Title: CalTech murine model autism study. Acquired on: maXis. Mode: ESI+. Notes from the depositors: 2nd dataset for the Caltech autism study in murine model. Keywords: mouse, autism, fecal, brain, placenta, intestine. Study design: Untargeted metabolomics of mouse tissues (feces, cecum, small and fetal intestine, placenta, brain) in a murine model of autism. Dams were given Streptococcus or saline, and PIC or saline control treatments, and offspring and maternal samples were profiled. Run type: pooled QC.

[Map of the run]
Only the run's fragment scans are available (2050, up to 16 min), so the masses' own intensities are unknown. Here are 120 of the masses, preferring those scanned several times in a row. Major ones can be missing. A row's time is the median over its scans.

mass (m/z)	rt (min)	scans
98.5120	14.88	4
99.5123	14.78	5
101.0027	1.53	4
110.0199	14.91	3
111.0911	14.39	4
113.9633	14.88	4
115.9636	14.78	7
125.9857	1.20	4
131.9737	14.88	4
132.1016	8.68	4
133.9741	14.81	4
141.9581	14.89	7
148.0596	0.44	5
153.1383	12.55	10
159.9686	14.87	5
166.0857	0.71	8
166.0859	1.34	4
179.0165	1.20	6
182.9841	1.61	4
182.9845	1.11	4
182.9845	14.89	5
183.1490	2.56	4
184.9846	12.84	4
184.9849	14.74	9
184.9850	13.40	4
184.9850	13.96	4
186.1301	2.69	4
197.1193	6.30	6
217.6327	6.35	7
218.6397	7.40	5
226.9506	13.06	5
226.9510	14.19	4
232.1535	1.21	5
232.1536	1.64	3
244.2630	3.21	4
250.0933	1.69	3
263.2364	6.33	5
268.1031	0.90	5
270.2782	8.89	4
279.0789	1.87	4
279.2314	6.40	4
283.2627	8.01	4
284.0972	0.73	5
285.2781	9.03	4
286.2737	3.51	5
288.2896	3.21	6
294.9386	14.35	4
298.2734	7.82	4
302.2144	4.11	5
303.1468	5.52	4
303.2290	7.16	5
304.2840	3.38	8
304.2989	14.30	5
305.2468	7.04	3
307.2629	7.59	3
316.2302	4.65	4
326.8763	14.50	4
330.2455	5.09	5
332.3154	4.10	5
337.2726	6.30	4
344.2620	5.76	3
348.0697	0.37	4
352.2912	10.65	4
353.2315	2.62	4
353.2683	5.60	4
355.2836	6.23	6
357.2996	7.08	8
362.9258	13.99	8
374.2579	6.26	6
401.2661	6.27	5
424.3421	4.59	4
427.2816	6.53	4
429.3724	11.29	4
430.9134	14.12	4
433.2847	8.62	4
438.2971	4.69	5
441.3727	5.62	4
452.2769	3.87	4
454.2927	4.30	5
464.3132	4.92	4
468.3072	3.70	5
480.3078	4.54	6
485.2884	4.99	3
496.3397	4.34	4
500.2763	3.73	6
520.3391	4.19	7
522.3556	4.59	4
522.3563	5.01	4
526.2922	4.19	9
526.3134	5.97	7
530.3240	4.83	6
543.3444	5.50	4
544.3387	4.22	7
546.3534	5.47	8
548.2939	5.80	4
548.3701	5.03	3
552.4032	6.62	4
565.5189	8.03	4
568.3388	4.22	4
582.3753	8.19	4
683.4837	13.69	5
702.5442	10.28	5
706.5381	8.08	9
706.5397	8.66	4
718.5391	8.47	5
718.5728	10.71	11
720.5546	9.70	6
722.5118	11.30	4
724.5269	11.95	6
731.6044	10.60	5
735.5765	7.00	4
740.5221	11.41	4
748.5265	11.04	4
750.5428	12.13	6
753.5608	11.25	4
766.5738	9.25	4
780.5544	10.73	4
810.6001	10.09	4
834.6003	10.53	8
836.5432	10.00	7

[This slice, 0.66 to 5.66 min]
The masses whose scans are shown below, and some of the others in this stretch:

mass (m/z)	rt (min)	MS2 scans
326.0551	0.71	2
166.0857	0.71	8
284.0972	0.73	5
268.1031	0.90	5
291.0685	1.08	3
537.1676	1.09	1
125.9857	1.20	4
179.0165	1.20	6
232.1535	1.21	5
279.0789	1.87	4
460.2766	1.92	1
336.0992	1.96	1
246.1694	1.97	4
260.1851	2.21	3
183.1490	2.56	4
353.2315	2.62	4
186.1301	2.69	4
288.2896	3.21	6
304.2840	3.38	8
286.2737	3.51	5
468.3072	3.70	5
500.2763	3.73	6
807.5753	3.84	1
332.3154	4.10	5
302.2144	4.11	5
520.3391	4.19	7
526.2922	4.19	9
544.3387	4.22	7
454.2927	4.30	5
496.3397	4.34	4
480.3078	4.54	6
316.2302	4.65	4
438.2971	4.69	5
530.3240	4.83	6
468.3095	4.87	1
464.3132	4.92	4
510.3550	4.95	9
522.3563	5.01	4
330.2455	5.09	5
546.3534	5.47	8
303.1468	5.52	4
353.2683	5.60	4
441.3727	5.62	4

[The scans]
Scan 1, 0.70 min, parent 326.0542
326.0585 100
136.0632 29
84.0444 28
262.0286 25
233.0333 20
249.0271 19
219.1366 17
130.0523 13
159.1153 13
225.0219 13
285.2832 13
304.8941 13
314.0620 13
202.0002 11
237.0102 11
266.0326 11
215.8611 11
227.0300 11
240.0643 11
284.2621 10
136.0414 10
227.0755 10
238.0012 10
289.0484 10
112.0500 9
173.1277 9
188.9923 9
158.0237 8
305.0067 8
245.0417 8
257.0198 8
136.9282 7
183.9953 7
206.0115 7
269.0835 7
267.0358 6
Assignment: Neutral losses: C2H4O2 to 266.0326. Low-mass fragments fit 112.0500 C4H6N3O+, 84.0444 C4H6NO+.

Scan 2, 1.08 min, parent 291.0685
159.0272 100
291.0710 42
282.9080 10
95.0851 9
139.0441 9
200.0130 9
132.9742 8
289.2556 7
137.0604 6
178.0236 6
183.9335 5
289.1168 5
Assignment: Tentatively Inosine, O=c1nc[nH]c2c1ncn2C1OC(CO)C(O)C1O (C10H12N4O5, [M+Na]+). Another ion of the same compound would help confirm this.
Peak formulas, by exact mass:
  291.0710: C10H12N4NaO5+ (precursor)
  159.0272: C5H4N4NaO+
  137.0604: C8H9O2+
  95.0851: C7H11+

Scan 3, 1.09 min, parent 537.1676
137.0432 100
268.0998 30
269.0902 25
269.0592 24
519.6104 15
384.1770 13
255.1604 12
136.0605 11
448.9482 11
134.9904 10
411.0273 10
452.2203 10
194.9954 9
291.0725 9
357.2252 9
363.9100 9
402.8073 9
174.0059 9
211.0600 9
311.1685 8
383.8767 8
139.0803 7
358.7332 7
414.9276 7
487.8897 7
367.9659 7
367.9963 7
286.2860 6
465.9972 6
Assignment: Comes out with scan 2, and together they fit one molecule, C10H12N4O5, as [M+Na]+ there and [2M+H]+ here. Tentatively Inosine, O=c1nc[nH]c2c1ncn2C1OC(CO)C(O)C1O (C10H12N4O5, [2M+H]+). Another ion of the same compound would help confirm this.
Peak formulas, by exact mass:
  411.0273: C11H7N8O10+
  384.1770: C18H22N7O3+
  269.0902: C13H11N5O2+•
  255.1604: C15H19N4+
  211.0600: C10H11O5+

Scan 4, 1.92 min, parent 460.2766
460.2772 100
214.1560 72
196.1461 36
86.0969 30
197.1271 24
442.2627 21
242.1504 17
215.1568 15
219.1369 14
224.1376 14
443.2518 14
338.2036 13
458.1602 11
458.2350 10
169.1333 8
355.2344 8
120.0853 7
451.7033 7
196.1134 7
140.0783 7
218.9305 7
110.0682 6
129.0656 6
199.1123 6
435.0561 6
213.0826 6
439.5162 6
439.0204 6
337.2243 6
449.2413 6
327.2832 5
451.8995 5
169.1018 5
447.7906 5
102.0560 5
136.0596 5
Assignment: Likely formula C20H37N5O7 ([M+H]+, ion C20H38N5O7+).
Peak formulas, by exact mass:
  460.2772: C20H38N5O7+ (precursor)
  338.2036: C12H28N5O6+
  242.1504: C11H20N3O3+
  219.1369: C14H19O2+
  213.0826: C4H13N4O6+
  199.1123: C14H15O+
  169.1333: C9H17N2O+
  169.1018: C13H13+
  136.0596: C4H10NO4+
  129.0656: C5H9N2O2+
  86.0969: C5H12N+

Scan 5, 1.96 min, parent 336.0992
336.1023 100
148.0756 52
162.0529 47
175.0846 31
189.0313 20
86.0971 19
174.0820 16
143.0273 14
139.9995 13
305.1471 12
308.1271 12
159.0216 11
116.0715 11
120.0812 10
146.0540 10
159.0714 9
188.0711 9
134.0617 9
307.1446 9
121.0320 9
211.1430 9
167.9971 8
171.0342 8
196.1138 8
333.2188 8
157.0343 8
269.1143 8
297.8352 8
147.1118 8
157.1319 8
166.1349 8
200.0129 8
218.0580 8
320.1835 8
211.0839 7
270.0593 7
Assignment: Tentative composition C15H18N3O4S+. This scan alone may not settle the call.

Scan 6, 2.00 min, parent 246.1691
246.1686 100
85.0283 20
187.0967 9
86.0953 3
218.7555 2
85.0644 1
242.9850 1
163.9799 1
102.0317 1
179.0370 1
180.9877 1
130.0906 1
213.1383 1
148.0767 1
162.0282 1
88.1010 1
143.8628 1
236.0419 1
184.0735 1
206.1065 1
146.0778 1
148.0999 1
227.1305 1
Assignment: The ion is C12H24NO4+.
Peak formulas, by exact mass:
  246.1686: C12H24NO4+ (precursor)
  187.0967: C9H15O4+ (C3H9N lost)
  86.0953: C5H12N+
  85.0644: C5H9O+
  85.0283: C4H5O2+

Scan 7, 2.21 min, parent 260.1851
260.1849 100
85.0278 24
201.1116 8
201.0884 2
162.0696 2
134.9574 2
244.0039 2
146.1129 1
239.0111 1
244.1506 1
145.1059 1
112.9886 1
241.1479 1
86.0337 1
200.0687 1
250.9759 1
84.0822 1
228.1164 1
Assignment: The ion is C13H26NO4+. Likely class: Fatty Acyls.
Peak formulas, by exact mass:
  260.1849: C13H26NO4+ (precursor)
  201.1116: C10H17O4+ (C3H9N lost)
  85.0278: C4H5O2+

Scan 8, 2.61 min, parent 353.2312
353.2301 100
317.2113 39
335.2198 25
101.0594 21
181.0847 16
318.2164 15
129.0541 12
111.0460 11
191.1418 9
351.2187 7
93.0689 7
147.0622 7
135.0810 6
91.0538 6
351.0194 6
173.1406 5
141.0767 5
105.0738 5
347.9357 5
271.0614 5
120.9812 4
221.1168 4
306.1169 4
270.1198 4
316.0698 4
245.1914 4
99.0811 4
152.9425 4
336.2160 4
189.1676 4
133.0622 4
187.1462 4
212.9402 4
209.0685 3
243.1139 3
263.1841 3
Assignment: The ion is C20H33O5+.
Peak formulas, by exact mass:
  353.2301: C20H33O5+ (precursor)
  335.2198: C20H31O4+ (H2O lost)
  317.2113: C20H29O3+ (2 H2O lost)
  263.1841: C13H27O5+ (C7H6 lost)
  221.1168: C13H17O3+
  191.1418: C13H19O+
  181.0847: C10H13O3+
  135.0810: C9H11O+
  129.0541: C6H9O3+
  101.0594: C5H9O2+
  99.0811: C6H11O+
  93.0689: C7H9+
  91.0538: C7H7+
Chance of each structure:
  Prostaglandin H2, CCCCCC(O)C=CC1C2CC(OO2)C1CC=CCCCC(=O)O as [M+H]+, p=12%
  CC1CCC2C(C)(CO)C(O)CCC2(C)C12CCC(CO)(CC(=O)O)O2 as [M+H-H2O]+, p=4%
  something else, p=84%

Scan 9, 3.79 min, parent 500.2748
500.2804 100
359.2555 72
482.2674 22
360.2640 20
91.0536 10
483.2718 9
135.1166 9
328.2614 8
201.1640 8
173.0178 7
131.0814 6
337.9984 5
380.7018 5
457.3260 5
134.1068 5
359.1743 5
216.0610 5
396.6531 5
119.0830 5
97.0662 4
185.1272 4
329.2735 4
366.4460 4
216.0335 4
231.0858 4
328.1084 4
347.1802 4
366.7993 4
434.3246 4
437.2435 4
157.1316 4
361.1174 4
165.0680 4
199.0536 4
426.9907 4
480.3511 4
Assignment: Precursor ion composition C25H43NO7P+; no structure assigned.
Peak formulas, by exact mass:
  500.2804: C25H43NO7P+ (precursor)
  482.2674: C25H41NO6P+ (H2O lost)
  437.2435: C24H38O5P+ (CH5NO2 lost)
  360.2640: C23H36O3+•
  201.1640: C15H21+
  165.0680: C6H14O3P+
  135.1166: C10H15+
  91.0536: C7H7+

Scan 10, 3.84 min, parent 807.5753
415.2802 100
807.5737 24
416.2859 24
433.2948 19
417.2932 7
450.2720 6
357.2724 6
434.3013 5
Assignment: The ion is C48H80NaO8+.
Peak formulas, by exact mass:
  807.5737: C48H80NaO8+ (precursor)
  433.2948: C26H41O5+
  415.2802: C24H40NaO4+

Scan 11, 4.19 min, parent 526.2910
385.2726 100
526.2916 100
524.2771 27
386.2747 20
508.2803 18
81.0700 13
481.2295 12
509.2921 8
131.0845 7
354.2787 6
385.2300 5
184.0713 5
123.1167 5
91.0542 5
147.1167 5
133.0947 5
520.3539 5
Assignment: The ion is C27H45NO7P+. Likely class: Glycerophospholipids.
Peak formulas, by exact mass:
  526.2916: C27H45NO7P+ (precursor)
  508.2803: C27H43NO6P+ (H2O lost)
  385.2726: C25H37O3+
  354.2787: C24H36NO+
  147.1167: C11H15+
  131.0845: C10H11+
  123.1167: C9H15+
  91.0542: C7H7+
  81.0700: C6H9+

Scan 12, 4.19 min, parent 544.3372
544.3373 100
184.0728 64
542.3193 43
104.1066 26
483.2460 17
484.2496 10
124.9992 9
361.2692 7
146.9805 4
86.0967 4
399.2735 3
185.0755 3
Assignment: Lipid LPC 20:4 (C28H50NO7P, [M+H]+); chains and positions are not fixed.
Peak formulas, by exact mass:
  544.3373: C28H51NO7P+ (precursor)
  184.0728: C5H15NO4P+
  124.9992: C2H6O4P+
  104.1066: C5H14NO+
  86.0967: C5H12N+

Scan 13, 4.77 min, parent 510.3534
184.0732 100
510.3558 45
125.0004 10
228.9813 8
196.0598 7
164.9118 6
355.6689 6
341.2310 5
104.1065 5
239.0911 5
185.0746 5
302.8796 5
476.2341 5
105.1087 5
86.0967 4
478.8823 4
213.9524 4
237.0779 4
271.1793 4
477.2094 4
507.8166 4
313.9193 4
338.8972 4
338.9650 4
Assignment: Level 3: LPC 17:0 | C25H52NO7P | [M+H]+. Branching and the place of the chain on the backbone are not determined.
Peak formulas, by exact mass:
  510.3558: C25H53NO7P+ (precursor)
  196.0598: C9H10NO4+
  184.0732: C5H15NO4P+
  125.0004: C2H6O4P+
  104.1065: C5H14NO+
  86.0967: C5H12N+

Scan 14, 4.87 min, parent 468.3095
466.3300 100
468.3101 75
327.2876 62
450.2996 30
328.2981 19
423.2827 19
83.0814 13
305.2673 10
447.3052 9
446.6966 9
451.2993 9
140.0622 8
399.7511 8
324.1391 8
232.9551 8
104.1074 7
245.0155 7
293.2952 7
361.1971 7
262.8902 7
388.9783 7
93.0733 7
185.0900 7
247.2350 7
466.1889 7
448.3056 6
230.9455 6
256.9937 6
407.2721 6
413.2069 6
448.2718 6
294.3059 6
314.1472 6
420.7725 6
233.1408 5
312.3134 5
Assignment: Tentative composition C29H42NO4+.

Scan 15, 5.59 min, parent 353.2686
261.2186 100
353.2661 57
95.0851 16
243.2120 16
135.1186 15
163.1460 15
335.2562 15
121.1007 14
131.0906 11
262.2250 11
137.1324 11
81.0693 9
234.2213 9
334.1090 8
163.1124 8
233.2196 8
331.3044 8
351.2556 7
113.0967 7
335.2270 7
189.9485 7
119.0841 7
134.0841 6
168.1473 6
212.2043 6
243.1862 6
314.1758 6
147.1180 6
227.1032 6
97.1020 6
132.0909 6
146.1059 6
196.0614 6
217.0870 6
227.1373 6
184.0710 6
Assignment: The ion is C21H37O4+. Much of the strong signal is not assigned to this ion.

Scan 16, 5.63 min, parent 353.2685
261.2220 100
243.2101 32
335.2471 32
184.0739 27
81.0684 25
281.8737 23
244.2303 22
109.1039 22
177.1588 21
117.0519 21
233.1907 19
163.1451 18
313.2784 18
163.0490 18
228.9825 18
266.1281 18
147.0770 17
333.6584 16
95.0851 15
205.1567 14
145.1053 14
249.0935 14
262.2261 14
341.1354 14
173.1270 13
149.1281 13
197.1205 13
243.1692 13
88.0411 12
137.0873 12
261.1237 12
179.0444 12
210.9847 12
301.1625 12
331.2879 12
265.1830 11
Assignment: Low-mass fragments fit 149.1281 C6H17N2O2+, 95.0851 C7H11+.

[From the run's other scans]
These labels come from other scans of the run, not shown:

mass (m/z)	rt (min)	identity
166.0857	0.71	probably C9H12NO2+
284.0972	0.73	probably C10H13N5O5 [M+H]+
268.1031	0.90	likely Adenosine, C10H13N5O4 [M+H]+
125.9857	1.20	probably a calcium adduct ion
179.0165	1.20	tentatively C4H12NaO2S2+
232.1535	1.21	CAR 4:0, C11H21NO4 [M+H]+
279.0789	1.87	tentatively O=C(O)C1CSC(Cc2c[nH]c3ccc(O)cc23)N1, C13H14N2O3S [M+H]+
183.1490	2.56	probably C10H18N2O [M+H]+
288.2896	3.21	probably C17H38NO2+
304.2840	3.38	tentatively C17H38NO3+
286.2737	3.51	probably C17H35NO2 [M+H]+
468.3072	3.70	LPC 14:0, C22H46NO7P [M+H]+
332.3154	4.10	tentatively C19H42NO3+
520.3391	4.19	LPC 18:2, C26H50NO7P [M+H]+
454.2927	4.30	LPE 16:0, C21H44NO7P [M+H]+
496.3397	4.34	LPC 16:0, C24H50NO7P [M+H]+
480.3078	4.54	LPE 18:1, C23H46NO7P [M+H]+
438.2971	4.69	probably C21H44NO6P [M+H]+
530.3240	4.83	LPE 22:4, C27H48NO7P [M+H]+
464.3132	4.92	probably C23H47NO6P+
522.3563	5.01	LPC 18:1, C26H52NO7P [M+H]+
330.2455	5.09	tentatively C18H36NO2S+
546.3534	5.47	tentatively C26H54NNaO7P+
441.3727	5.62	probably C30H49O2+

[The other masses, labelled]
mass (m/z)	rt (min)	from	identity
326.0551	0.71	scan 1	not assigned
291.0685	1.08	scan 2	tentatively Inosine, C10H12N4O5 [M+Na]+
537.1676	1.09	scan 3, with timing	probably [2M+H]+ of the molecule that gives 291.0685 (tentatively Inosine)
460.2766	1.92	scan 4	probably C20H37N5O7 [M+H]+
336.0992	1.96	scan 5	tentatively C15H18N3O4S+
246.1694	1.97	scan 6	C12H24NO4+
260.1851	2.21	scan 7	C13H26NO4+
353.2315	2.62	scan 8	C20H33O5+
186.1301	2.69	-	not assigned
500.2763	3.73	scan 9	C25H43NO7P+
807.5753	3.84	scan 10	C48H80NaO8+
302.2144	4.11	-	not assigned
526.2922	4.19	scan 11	C27H45NO7P+
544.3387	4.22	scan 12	LPC 20:4, C28H50NO7P [M+H]+
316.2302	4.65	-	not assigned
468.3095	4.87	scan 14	tentatively C29H42NO4+
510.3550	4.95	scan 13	LPC 17:0, C25H52NO7P [M+H]+
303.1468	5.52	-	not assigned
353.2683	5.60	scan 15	probably C21H37O4+ (the spectrum may be mixed)

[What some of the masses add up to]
- At 1.08 min, 2 masses probably come from one molecule, tentatively Inosine (C10H12N4O5): 291.0685 [M+Na]+ and 537.1676 [2M+H]+.